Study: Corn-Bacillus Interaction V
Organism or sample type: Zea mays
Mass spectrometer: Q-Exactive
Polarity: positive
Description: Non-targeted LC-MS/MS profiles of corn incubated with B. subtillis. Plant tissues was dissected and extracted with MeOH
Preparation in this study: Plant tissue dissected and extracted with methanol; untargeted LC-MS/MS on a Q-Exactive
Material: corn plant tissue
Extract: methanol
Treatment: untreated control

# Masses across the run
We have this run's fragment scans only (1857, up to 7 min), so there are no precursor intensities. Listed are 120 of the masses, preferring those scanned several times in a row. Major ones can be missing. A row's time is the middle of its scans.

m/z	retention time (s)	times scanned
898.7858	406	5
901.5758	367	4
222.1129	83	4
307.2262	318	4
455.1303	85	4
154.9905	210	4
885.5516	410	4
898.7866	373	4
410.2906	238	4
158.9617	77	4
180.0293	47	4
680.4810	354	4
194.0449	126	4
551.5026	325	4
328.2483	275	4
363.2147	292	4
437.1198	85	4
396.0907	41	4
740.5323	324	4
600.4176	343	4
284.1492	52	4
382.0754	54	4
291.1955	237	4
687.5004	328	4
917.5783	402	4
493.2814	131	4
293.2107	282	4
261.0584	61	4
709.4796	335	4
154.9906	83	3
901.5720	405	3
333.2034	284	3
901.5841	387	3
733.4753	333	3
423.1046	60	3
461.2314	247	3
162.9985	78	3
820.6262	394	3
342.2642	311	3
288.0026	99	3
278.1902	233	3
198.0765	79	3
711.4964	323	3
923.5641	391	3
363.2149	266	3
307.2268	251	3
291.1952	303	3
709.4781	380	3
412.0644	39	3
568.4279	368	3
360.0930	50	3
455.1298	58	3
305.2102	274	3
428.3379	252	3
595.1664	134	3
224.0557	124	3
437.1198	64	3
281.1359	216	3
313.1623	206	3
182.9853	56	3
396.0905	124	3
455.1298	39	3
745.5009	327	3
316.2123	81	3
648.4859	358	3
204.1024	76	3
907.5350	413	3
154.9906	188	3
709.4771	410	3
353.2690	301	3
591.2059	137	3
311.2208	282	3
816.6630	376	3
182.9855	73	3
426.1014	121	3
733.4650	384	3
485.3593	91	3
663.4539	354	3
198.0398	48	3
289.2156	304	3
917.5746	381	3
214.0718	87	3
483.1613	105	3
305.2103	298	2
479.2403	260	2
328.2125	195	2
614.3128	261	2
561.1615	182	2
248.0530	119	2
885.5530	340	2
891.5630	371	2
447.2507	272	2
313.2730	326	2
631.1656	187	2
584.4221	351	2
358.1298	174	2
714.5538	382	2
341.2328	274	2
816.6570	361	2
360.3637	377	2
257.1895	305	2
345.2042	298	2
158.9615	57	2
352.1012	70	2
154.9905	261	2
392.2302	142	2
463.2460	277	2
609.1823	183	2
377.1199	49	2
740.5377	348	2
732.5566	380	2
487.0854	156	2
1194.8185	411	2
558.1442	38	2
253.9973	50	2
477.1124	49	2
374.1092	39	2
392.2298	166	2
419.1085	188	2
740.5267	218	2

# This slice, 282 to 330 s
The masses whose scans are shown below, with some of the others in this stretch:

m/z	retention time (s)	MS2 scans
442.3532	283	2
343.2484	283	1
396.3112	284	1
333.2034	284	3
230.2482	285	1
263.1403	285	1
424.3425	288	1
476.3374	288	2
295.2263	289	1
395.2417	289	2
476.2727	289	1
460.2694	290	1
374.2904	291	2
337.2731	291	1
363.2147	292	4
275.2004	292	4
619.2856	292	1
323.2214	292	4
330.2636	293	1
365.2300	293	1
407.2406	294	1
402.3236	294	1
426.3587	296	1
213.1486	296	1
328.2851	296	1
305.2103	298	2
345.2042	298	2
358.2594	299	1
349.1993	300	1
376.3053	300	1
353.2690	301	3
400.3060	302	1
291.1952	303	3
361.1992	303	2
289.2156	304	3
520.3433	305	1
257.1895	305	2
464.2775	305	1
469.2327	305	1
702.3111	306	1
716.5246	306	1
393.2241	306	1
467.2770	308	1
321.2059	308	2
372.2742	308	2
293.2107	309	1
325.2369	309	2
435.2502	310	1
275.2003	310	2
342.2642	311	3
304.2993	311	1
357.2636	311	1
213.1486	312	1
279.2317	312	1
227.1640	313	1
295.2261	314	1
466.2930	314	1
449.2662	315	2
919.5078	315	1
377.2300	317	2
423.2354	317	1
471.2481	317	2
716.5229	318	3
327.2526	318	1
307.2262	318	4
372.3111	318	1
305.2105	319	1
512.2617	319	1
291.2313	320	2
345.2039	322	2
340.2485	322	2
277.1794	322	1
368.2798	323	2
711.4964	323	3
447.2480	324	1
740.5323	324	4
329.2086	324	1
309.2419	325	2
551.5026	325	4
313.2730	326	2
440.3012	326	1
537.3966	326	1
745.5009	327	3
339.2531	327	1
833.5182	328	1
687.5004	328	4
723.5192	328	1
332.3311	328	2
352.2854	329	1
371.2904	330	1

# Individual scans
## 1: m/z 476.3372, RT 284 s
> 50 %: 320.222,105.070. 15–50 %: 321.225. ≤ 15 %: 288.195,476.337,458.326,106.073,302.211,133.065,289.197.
Ion formula probably C28H46NO5+. This scan alone may not settle the call.
Peaks:
- m/z 476.337 C28H46NO5+ (precursor)
- m/z 458.326 C28H44NO4+ (H2O lost)
- m/z 320.222 C19H30NO3+
- m/z 302.211 C19H28NO2+
- m/z 288.195 C18H26NO2+
- m/z 105.070 C8H9+

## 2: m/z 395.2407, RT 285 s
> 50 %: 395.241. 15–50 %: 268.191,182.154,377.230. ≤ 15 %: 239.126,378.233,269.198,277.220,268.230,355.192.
Ion formula probably C20H36NaO6+. This scan alone may not settle the call.

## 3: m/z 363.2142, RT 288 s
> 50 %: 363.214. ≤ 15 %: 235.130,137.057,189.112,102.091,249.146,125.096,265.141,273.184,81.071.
Ion formula probably C19H32NaO5+.
Peaks:
- m/z 363.214 C19H32NaO5+ (precursor)
- m/z 273.184 C18H25O2+
- m/z 265.141 C13H22NaO4+ (C6H10O lost)
- m/z 249.146 C13H22NaO3+
- m/z 235.130 C12H20NaO3+
- m/z 189.112 C9H17O4+
- m/z 137.057 C6H10NaO2+
- m/z 125.096 C8H13O+
- m/z 81.071 C6H9+

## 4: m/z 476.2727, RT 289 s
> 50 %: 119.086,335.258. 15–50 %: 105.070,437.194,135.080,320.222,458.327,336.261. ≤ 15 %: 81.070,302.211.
By mass alone: 119.086 C9H11+, 105.070 C8H9+, 81.070 C6H9+. Formula: undetermined. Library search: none.

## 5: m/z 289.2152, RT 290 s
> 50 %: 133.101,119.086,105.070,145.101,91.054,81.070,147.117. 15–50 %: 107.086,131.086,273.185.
By mass alone: 147.117 C11H15+, 145.101 C11H13+, 133.101 C10H13+, 131.086 C10H11+, 119.086 C9H11+, 107.086 C8H11+, 105.070 C8H9+, 91.054 C7H7+, 81.070 C6H9+. Often a marker: 91.054 (benzyl or tropylium); isomers are possible. Formula: undetermined. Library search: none.

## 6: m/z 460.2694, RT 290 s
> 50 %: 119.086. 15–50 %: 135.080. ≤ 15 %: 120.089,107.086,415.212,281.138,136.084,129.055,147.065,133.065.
Ion formula probably C26H38NO6+. This scan alone may not settle the call.
Peaks:
- m/z 415.212 C24H31O6+ (C2H7N lost)
- m/z 135.080 C9H11O+
- m/z 119.086 C9H11+
- m/z 107.086 C8H11+

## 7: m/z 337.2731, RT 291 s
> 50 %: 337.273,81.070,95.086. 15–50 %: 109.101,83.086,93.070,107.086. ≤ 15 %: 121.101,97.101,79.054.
Tentatively the lipid MG 18:2 (C21H38O4, [M+H-H2O]+).
Peaks:
- m/z 337.273 C21H37O3+ (precursor)
- m/z 121.101 C9H13+
- m/z 109.101 C8H13+
- m/z 107.086 C8H11+
- m/z 97.101 C7H13+
- m/z 95.086 C7H11+
- m/z 93.070 C7H9+
- m/z 83.086 C6H11+
- m/z 81.070 C6H9+
- m/z 79.054 C6H7+

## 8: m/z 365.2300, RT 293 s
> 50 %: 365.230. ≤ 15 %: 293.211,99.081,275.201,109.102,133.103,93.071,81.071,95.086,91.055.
Ion C19H34NaO5+, likely [M+Na]+ of C19H34O5; structure open. Another ion of the same compound would help confirm this.
Peaks:
- m/z 365.230 C19H34NaO5+ (precursor)
- m/z 293.211 C18H29O3+
- m/z 275.201 C18H27O2+
- m/z 99.081 C6H11O+
- m/z 95.086 C7H11+
- m/z 93.071 C7H9+
- m/z 91.055 C7H7+
- m/z 81.071 C6H9+

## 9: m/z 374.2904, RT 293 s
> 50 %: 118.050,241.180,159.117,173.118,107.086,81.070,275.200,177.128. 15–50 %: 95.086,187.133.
Ion formula probably C20H40NO5+. This scan alone may not settle the call.
Peaks:
- m/z 275.200 C18H27O2+
- m/z 241.180 C14H25O3+
- m/z 187.133 C10H19O3+
- m/z 177.128 C12H17O+
- m/z 173.118 C9H17O3+
- m/z 159.117 C12H15+
- m/z 107.086 C8H11+
- m/z 95.086 C7H11+
- m/z 81.070 C6H9+

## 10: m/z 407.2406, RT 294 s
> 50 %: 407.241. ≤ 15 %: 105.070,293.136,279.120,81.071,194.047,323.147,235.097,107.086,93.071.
Ion C21H36NaO6+, likely [M+Na]+ of C21H36O6; structure open.
Peaks:
- m/z 407.241 C21H36NaO6+ (precursor)
- m/z 323.147 C15H24NaO6+ (C6H12 lost)
- m/z 293.136 C14H22NaO5+
- m/z 279.120 C13H20NaO5+
- m/z 107.086 C8H11+
- m/z 105.070 C8H9+
- m/z 93.071 C7H9+
- m/z 81.071 C6H9+

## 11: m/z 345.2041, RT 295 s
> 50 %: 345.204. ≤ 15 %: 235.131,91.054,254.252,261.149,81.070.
The ion is C19H30NaO4+.
Peaks:
- m/z 345.204 C19H30NaO4+ (precursor)
- m/z 261.149 C16H21O3+
- m/z 235.131 C12H20NaO3+
- m/z 91.054 C7H7+
- m/z 81.070 C6H9+

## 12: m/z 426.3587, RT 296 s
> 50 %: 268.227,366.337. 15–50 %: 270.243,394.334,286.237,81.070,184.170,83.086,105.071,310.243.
Precursor loses CH4O to 394.334, C2H4O2 to 366.337. Ranked ion formulas (unconfirmed): C25H48NO4+ 0.71. Top candidate: [M+H]+ of C25H47NO4. Assuming C25H48NO4+: fragment formulas: 394.334 C24H44NO3+, 366.337 C23H44NO2+, 286.237 C16H32NO3+, 270.243 C16H32NO2+, 268.227 C16H30NO2+, 184.170 C11H22NO+, 83.086 C6H11+, 81.070 C6H9+. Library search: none.

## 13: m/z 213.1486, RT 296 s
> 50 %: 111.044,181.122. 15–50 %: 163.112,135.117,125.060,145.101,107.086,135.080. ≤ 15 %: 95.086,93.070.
Ion C12H21O3+, likely [M+H]+ of C12H20O3; structure open.
Peaks:
- m/z 181.122 C11H17O2+ (CH4O lost)
- m/z 163.112 C11H15O+
- m/z 145.101 C11H13+
- m/z 135.117 C10H15+ (C2H6O3 lost)
- m/z 135.080 C9H11O+
- m/z 125.060 C7H9O2+ (C5H12O lost)
- m/z 111.044 C6H7O2+
- m/z 107.086 C8H11+
- m/z 95.086 C7H11+
- m/z 93.070 C7H9+

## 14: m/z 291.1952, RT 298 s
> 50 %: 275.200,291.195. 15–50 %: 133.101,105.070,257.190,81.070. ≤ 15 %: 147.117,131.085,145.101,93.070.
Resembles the [M+H]+ spectrum of 8-[3-oxo-2-[(E)-pent-2-enyl]cyclopenten-1-yl]octanoic acid (CCC=CCC1=C(CCCCCCCC(=O)O)CCC1=O, m/z 293.2111); the precursor differs by -H2. That gives C18H26O3 ([M+H]+). Reads as two fewer hydrogens (one more ring or double bond). The link is tentative.
Peaks:
- m/z 291.195 C18H27O3+ (precursor)
- m/z 147.117 C11H15+
- m/z 145.101 C11H13+
- m/z 133.101 C10H13+
- m/z 131.085 C10H11+
- m/z 105.070 C8H9+
- m/z 93.070 C7H9+
- m/z 81.070 C6H9+

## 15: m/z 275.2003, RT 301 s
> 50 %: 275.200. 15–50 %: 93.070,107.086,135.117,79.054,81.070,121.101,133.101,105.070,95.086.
The ion is C18H27O2+.
Peaks:
- m/z 275.200 C18H27O2+ (precursor)
- m/z 135.117 C10H15+
- m/z 133.101 C10H13+
- m/z 121.101 C9H13+
- m/z 107.086 C8H11+
- m/z 105.070 C8H9+
- m/z 95.086 C7H11+
- m/z 93.070 C7H9+
- m/z 81.070 C6H9+
- m/z 79.054 C6H7+

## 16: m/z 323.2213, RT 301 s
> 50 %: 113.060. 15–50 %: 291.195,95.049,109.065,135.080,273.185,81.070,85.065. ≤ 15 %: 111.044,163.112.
The ion is C19H31O4+.
Peaks:
- m/z 291.195 C18H27O3+ (CH4O lost)
- m/z 273.185 C18H25O2+
- m/z 163.112 C11H15O+
- m/z 135.080 C9H11O+
- m/z 113.060 C6H9O2+
- m/z 111.044 C6H7O2+
- m/z 109.065 C7H9O+
- m/z 95.049 C6H7O+
- m/z 85.065 C5H9O+
- m/z 81.070 C6H9+

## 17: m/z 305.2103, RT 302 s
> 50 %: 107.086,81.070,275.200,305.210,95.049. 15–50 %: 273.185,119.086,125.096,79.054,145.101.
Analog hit: FA 18:3;O2 | [M+H-H2O]+ | delta +12.0000 | +C. Ion formula C19H29O3+. The formula is firmer than the structure.
Peaks:
- m/z 305.210 C19H29O3+ (precursor)
- m/z 275.200 C18H27O2+ (CH2O lost)
- m/z 145.101 C11H13+
- m/z 125.096 C8H13O+
- m/z 119.086 C9H11+
- m/z 107.086 C8H11+
- m/z 95.049 C6H7O+
- m/z 81.070 C6H9+
- m/z 79.054 C6H7+

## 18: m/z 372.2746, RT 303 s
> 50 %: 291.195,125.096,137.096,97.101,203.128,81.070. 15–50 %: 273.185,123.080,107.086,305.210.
Ion C20H38NO5+, likely [M+NH4]+ of C20H34O5; structure open.
Peaks:
- m/z 305.210 C19H29O3+
- m/z 291.195 C18H27O3+
- m/z 273.185 C18H25O2+
- m/z 203.128 C10H19O4+
- m/z 137.096 C9H13O+
- m/z 125.096 C8H13O+
- m/z 123.080 C8H11O+
- m/z 107.086 C8H11+
- m/z 97.101 C7H13+
- m/z 81.070 C6H9+

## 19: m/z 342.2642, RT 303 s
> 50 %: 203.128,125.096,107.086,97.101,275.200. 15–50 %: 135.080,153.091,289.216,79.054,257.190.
Ion C19H36NO4+, likely [M+NH4]+ of C19H32O4; structure open.
Peaks:
- m/z 289.216 C19H29O2+ (2 H2O + NH3 lost)
- m/z 275.200 C18H27O2+
- m/z 257.190 C18H25O+
- m/z 203.128 C10H19O4+
- m/z 153.091 C9H13O2+
- m/z 135.080 C9H11O+
- m/z 125.096 C8H13O+
- m/z 107.086 C8H11+
- m/z 97.101 C7H13+
- m/z 79.054 C6H7+

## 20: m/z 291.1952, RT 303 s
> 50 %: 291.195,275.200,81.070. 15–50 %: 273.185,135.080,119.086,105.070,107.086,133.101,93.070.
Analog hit: 8-[3-oxo-2-[(E)-pent-2-enyl]cyclopenten-1-yl]octanoic acid | CCC=CCC1=C(CCCCCCCC(=O)O)CCC1=O | [M+H]+ | delta -2.0157 | -H2. Formula C18H26O3, [M+H]+. Suggests two fewer hydrogens (one more ring or double bond). The link is tentative.
Peaks:
- m/z 291.195 C18H27O3+ (precursor)
- m/z 273.185 C18H25O2+ (H2O lost)
- m/z 135.080 C9H11O+
- m/z 133.101 C10H13+
- m/z 119.086 C9H11+
- m/z 107.086 C8H11+
- m/z 105.070 C8H9+
- m/z 93.070 C7H9+
- m/z 81.070 C6H9+

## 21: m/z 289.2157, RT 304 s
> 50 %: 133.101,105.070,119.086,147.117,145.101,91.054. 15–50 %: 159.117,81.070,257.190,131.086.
Level 4: C19H28O2 | [M+H]+.
Peaks:
- m/z 257.190 C18H25O+ (CH4O lost)
- m/z 159.117 C12H15+
- m/z 147.117 C11H15+
- m/z 145.101 C11H13+
- m/z 133.101 C10H13+
- m/z 131.086 C10H11+
- m/z 119.086 C9H11+
- m/z 105.070 C8H9+
- m/z 91.054 C7H7+
- m/z 81.070 C6H9+

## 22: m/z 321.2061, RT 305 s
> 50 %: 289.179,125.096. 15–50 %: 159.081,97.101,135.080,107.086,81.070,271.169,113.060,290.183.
Ion C19H29O4+, likely [M+H]+ of C19H28O4; structure open.
Peaks:
- m/z 289.179 C18H25O3+ (CH4O lost)
- m/z 271.169 C18H23O2+
- m/z 159.081 C11H11O+
- m/z 135.080 C9H11O+
- m/z 125.096 C8H13O+
- m/z 113.060 C6H9O2+
- m/z 107.086 C8H11+
- m/z 97.101 C7H13+
- m/z 81.070 C6H9+

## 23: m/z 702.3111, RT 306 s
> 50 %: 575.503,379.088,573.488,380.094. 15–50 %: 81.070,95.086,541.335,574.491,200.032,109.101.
By mass alone: 109.101 C8H13+, 95.086 C7H11+, 81.070 C6H9+. Formula: undetermined. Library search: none.

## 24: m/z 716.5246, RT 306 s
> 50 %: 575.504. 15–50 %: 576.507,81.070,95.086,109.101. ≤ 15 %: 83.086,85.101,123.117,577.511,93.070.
[M+H]+ of PE 34:2, C39H74NO8P (rule-based lipid annotation).
Peaks:
- m/z 575.504 C37H67O4+
- m/z 123.117 C9H15+
- m/z 109.101 C8H13+
- m/z 95.086 C7H11+
- m/z 93.070 C7H9+
- m/z 85.101 C6H13+
- m/z 83.086 C6H11+
- m/z 81.070 C6H9+

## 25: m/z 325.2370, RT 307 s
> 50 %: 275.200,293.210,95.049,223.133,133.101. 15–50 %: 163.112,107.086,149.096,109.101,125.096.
Comes out with scan 19, and together they fit one molecule, C19H32O4, as [M+NH4]+ there and [M+H]+ here. So this ion is probably C19H33O4+.
Peaks:
- m/z 293.210 C18H29O3+ (CH4O lost)
- m/z 275.200 C18H27O2+
- m/z 223.133 C13H19O3+
- m/z 163.112 C11H15O+
- m/z 149.096 C10H13O+
- m/z 133.101 C10H13+
- m/z 125.096 C8H13O+
- m/z 109.101 C8H13+
- m/z 107.086 C8H11+
- m/z 95.049 C6H7O+

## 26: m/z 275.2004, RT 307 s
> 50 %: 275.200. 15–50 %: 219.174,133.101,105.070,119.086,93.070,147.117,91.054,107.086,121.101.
The ion is C18H27O2+.
Peaks:
- m/z 275.200 C18H27O2+ (precursor)
- m/z 219.174 C15H23O+ (C3H4O lost)
- m/z 147.117 C11H15+
- m/z 133.101 C10H13+
- m/z 121.101 C9H13+
- m/z 119.086 C9H11+
- m/z 107.086 C8H11+
- m/z 105.070 C8H9+
- m/z 93.070 C7H9+
- m/z 91.054 C7H7+

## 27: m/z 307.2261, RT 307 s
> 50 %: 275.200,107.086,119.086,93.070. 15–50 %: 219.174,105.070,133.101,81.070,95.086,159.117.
The ion is C19H31O3+.
Peaks:
- m/z 275.200 C18H27O2+ (CH4O lost)
- m/z 219.174 C15H23O+ (C4H8O2 lost)
- m/z 159.117 C12H15+
- m/z 133.101 C10H13+
- m/z 119.086 C9H11+
- m/z 107.086 C8H11+
- m/z 105.070 C8H9+
- m/z 95.086 C7H11+
- m/z 93.070 C7H9+
- m/z 81.070 C6H9+

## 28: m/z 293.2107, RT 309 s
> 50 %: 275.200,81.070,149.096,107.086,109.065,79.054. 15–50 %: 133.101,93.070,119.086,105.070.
The ion is C18H29O3+.
Peaks:
- m/z 275.200 C18H27O2+ (H2O lost)
- m/z 149.096 C10H13O+
- m/z 133.101 C10H13+
- m/z 119.086 C9H11+
- m/z 109.065 C7H9O+
- m/z 107.086 C8H11+
- m/z 105.070 C8H9+
- m/z 93.070 C7H9+
- m/z 81.070 C6H9+
- m/z 79.054 C6H7+

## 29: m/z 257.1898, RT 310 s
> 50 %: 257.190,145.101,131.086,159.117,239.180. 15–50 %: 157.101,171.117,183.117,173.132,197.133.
The ion is C18H25O+.
Peaks:
- m/z 257.190 C18H25O+ (precursor)
- m/z 239.180 C18H23+ (H2O lost)
- m/z 197.133 C15H17+ (C3H8O lost)
- m/z 183.117 C14H15+ (C4H10O lost)
- m/z 173.132 C13H17+ (C5H8O lost)
- m/z 171.117 C13H15+ (C5H10O lost)
- m/z 159.117 C12H15+ (C6H10O lost)
- m/z 157.101 C12H13+
- m/z 145.101 C11H13+
- m/z 131.086 C10H11+

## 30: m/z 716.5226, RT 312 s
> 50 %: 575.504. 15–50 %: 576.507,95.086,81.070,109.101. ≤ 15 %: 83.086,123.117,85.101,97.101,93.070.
PE 34:2, C39H74NO8P, [M+H]+; phosphatidylethanolamine by its class-specific fragments.
Peaks:
- m/z 575.504 C37H67O4+
- m/z 123.117 C9H15+
- m/z 109.101 C8H13+
- m/z 97.101 C7H13+
- m/z 95.086 C7H11+
- m/z 93.070 C7H9+
- m/z 85.101 C6H13+
- m/z 83.086 C6H11+
- m/z 81.070 C6H9+

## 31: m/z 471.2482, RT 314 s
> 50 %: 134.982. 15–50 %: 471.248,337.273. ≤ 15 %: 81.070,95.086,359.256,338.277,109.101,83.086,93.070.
Ion C22H41NaO7P+, likely [M+Na]+ of C22H41O7P; structure open. Likely class: Glycerophospholipids.
Peaks:
- m/z 471.248 C22H41NaO7P+ (precursor)
- m/z 359.256 C21H36NaO3+
- m/z 134.982 CH5NaO4P+
- m/z 109.101 C8H13+
- m/z 95.086 C7H11+
- m/z 93.070 C7H9+
- m/z 83.086 C6H11+
- m/z 81.070 C6H9+
Candidates for C22H41O7P [M+Na]+, with the chance of each:
- CCCCCC=CCC=CCCCCCCCC(=O)OCC(O)COP(=O)(O)OC 0.43
- CCCCCC=CCC=CCCCCCCCC(=O)OC(CO)COP(=O)(O)OC (in silico) 0.06
- other 0.51

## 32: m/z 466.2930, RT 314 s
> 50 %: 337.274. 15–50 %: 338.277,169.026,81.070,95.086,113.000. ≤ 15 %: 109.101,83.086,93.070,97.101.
Appears at about the same time as scan 31, and together they fit one molecule, C22H41O7P, as [M+Na]+ there and [M+NH4]+ here. Tentatively CCCCCC=CCC=CCCCCCCCC(=O)OCC(O)COP(=O)(O)OC or a related isomer (C22H41O7P, [M+NH4]+). Likely class: Glycerophospholipids.
Peaks:
- m/z 337.274 C21H37O3+
- m/z 169.026 C4H10O5P+
- m/z 113.000 CH6O4P+
- m/z 109.101 C8H13+
- m/z 97.101 C7H13+
- m/z 95.086 C7H11+
- m/z 93.070 C7H9+
- m/z 83.086 C6H11+
- m/z 81.070 C6H9+

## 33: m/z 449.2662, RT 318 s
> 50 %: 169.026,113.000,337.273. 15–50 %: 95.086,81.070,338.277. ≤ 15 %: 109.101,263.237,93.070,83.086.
Elutes with scan 32, and the two masses fit one molecule, C22H41O7P, as [M+NH4]+ there and [M+H]+ here. So this ion is probably C22H42O7P+.
Peaks:
- m/z 337.273 C21H37O3+
- m/z 263.237 C18H31O+
- m/z 169.026 C4H10O5P+
- m/z 113.000 CH6O4P+
- m/z 109.101 C8H13+
- m/z 95.086 C7H11+
- m/z 93.070 C7H9+
- m/z 83.086 C6H11+
- m/z 81.070 C6H9+
Candidates for C22H41O7P [M+H]+, with the chance of each:
- CCCCCC=CCC=CCCCCCCCC(=O)OCC(O)COP(=O)(O)OC 0.44
- CCCCCC=CCC=CCCCCCCCC(=O)OC(CO)COP(=O)(O)OC (in silico) 0.05
- other 0.51

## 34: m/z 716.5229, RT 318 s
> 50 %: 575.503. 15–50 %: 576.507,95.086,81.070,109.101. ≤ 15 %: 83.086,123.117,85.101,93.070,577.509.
[M+H]+ of PE 34:2, C39H74NO8P (rule-based lipid annotation).
Peaks:
- m/z 575.503 C37H67O4+
- m/z 123.117 C9H15+
- m/z 109.101 C8H13+
- m/z 95.086 C7H11+
- m/z 93.070 C7H9+
- m/z 85.101 C6H13+
- m/z 83.086 C6H11+
- m/z 81.070 C6H9+

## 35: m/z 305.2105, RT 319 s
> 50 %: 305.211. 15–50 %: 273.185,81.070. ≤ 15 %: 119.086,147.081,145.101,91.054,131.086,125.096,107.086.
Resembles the [M+H-H2O]+ spectrum of FA 18:3;O2 (m/z 293.2111); the precursor differs by +C. That gives C19H29O3+. The link is tentative.
Peaks:
- m/z 305.211 C19H29O3+ (precursor)
- m/z 147.081 C10H11O+
- m/z 145.101 C11H13+
- m/z 131.086 C10H11+
- m/z 125.096 C8H13O+
- m/z 119.086 C9H11+
- m/z 107.086 C8H11+
- m/z 91.054 C7H7+
- m/z 81.070 C6H9+

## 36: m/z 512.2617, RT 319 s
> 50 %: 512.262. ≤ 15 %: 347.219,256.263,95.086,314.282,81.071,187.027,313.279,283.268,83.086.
Ion formula probably C27H39NNaO7+. Another ion of the same compound would help confirm this.
Peaks:
- m/z 512.262 C27H39NNaO7+ (precursor)
- m/z 347.219 C19H32NaO4+
- m/z 256.263 C16H34NO+
- m/z 95.086 C7H11+
- m/z 83.086 C6H11+
- m/z 81.071 C6H9+

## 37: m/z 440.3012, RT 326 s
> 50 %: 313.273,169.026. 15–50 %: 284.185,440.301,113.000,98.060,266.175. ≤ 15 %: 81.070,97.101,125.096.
By mass alone: 97.101 C7H13+, 81.070 C6H9+. Formula: undetermined. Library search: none.

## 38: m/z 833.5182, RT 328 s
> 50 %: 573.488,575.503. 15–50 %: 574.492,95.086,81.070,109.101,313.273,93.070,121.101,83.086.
Tentatively the lipid PI 34:3 (C43H77O13P, [M+H]+). This scan alone may not settle the call.
Peaks:
- m/z 575.503 C37H67O4+
- m/z 573.488 C37H65O4+
- m/z 313.273 C19H37O3+
- m/z 121.101 C9H13+
- m/z 109.101 C8H13+
- m/z 95.086 C7H11+
- m/z 93.070 C7H9+
- m/z 83.086 C6H11+
- m/z 81.070 C6H9+

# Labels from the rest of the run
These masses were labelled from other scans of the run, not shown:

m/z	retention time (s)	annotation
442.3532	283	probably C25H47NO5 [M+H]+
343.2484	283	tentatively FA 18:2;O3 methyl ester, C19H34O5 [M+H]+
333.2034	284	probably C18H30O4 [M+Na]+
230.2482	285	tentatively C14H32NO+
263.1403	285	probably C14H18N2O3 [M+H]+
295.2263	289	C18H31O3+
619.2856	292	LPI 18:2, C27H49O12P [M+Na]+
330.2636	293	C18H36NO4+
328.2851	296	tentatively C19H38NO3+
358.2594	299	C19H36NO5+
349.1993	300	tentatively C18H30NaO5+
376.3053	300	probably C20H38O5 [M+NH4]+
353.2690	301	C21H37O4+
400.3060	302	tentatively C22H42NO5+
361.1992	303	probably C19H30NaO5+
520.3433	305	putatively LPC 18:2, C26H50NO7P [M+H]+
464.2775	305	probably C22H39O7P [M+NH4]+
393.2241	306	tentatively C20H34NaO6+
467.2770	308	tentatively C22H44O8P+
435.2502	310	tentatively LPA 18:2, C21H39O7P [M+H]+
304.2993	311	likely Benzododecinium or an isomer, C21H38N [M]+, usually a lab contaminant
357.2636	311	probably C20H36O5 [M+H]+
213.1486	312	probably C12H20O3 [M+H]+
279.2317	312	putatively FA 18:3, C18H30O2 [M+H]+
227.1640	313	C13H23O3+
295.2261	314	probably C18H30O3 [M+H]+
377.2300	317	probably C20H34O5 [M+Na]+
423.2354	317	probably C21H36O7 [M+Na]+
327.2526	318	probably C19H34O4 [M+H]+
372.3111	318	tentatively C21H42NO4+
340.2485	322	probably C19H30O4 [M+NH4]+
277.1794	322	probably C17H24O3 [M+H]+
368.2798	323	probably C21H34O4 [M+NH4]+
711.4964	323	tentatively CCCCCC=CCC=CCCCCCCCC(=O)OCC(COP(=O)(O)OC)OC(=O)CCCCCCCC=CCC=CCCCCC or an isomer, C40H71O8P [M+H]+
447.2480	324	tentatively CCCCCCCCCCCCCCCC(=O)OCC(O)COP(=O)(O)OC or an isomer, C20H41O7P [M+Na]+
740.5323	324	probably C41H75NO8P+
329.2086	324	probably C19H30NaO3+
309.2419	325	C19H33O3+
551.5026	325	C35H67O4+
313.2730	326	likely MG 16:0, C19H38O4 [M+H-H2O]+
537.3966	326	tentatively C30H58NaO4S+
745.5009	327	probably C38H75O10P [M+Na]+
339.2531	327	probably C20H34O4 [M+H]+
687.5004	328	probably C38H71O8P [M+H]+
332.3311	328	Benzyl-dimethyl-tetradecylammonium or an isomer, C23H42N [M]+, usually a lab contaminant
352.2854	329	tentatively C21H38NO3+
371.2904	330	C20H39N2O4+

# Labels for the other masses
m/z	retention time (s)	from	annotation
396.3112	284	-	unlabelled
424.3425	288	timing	probably [M+H-H2O]+ of the molecule that gives 442.3532 (C25H47NO5)
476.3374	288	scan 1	tentatively C28H46NO5+
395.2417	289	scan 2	tentatively C20H36NaO6+
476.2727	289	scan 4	unlabelled
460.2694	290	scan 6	tentatively C26H38NO6+
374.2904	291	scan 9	tentatively C20H40NO5+
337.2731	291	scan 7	tentatively MG 18:2, C21H38O4 [M+H-H2O]+
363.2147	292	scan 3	tentatively C19H32NaO5+
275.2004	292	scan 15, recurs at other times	C18H27O2+ (perhaps background, or a peak's tail)
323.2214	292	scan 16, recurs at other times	C19H31O4+ (perhaps background, or a peak's tail)
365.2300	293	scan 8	probably C19H34O5 [M+Na]+
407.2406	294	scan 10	probably C21H36O6 [M+Na]+
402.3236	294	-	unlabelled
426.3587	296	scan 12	unlabelled
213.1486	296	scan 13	probably C12H20O3 [M+H]+
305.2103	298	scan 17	C19H29O3+
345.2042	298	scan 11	C19H30NaO4+
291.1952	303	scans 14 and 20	probably C18H26O3 [M+H]+
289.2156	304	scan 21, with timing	probably [M+H-2H2O]+ of the molecule that gives 325.2369 (C19H32O4)
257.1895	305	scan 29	C18H25O+
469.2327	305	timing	probably [M+Na]+ of the molecule that gives 464.2775 (C22H39O7P)
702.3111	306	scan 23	unlabelled
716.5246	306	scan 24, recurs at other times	PE 34:2, C39H74NO8P [M+H]+ (perhaps background, or a peak's tail)
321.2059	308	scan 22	probably C19H28O4 [M+H]+
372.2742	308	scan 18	probably C20H34O5 [M+NH4]+
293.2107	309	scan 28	C18H29O3+
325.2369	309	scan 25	probably C19H32O4 [M+H]+
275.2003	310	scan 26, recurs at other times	C18H27O2+ (perhaps background, or a peak's tail)
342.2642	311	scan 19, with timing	probably [M+NH4]+ of the molecule that gives 325.2369 (C19H32O4)
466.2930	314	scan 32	tentatively CCCCCC=CCC=CCCCCCCCC(=O)OCC(O)COP(=O)(O)OC or an isomer, C22H41O7P [M+NH4]+
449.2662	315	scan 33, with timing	probably [M+H]+ of the molecule that gives 466.2930 (tentatively CCCCCC=CCC=CCCCCCCCC(=O)OCC(O)COP(=O)(O)OC or an isomer)
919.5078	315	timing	probably [2M+Na]+ of the molecule that gives 466.2930 (tentatively CCCCCC=CCC=CCCCCCCCC(=O)OCC(O)COP(=O)(O)OC or an isomer)
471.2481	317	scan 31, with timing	probably [M+Na]+ of the molecule that gives 466.2930 (tentatively CCCCCC=CCC=CCCCCCCCC(=O)OCC(O)COP(=O)(O)OC or an isomer)
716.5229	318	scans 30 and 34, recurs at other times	PE 34:2, C39H74NO8P [M+H]+ (perhaps background, or a peak's tail)
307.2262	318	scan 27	C19H31O3+
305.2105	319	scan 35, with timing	probably [M+H-H2O]+ of the molecule that gives 340.2485 (C19H30O4)
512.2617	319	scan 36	tentatively C27H39NNaO7+
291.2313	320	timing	probably [M+H-2H2O]+ of the molecule that gives 327.2526 (C19H34O4)
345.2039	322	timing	probably [M+Na]+ of the molecule that gives 340.2485 (C19H30O4)
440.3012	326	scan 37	unlabelled
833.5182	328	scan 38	tentatively PI 34:3, C43H77O13P [M+H]+
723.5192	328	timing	probably [M+H]+ of the molecule that gives 745.5009 (C38H75O10P)

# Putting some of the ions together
- At 283 s, 2 masses probably come from one molecule, C25H47NO5: 442.3532 [M+H]+ and 424.3425 [M+H-H2O]+.
- At 305 s, 2 masses probably come from one molecule, C22H39O7P: 464.2775 [M+NH4]+ and 469.2327 [M+Na]+.
- At 309 s, 3 masses probably come from one molecule, C19H32O4: 325.2369 [M+H]+, 342.2642 [M+NH4]+ and 289.2156 [M+H-2H2O]+.
- At 314 s, 4 masses probably come from one molecule, tentatively CCCCCC=CCC=CCCCCCCCC(=O)OCC(O)COP(=O)(O)OC or an isomer (C22H41O7P): 466.2930 [M+NH4]+, 449.2662 [M+H]+, 471.2481 [M+Na]+ and 919.5078 [2M+Na]+.
- At 318 s, 2 masses probably come from one molecule, C19H34O4: 327.2526 [M+H]+ and 291.2313 [M+H-2H2O]+.
- At 322 s, 3 masses probably come from one molecule, C19H30O4: 340.2485 [M+NH4]+, 345.2039 [M+Na]+ and 305.2105 [M+H-H2O]+.
- At 327 s, 2 masses probably come from one molecule, C38H75O10P: 745.5009 [M+Na]+ and 723.5192 [M+H]+.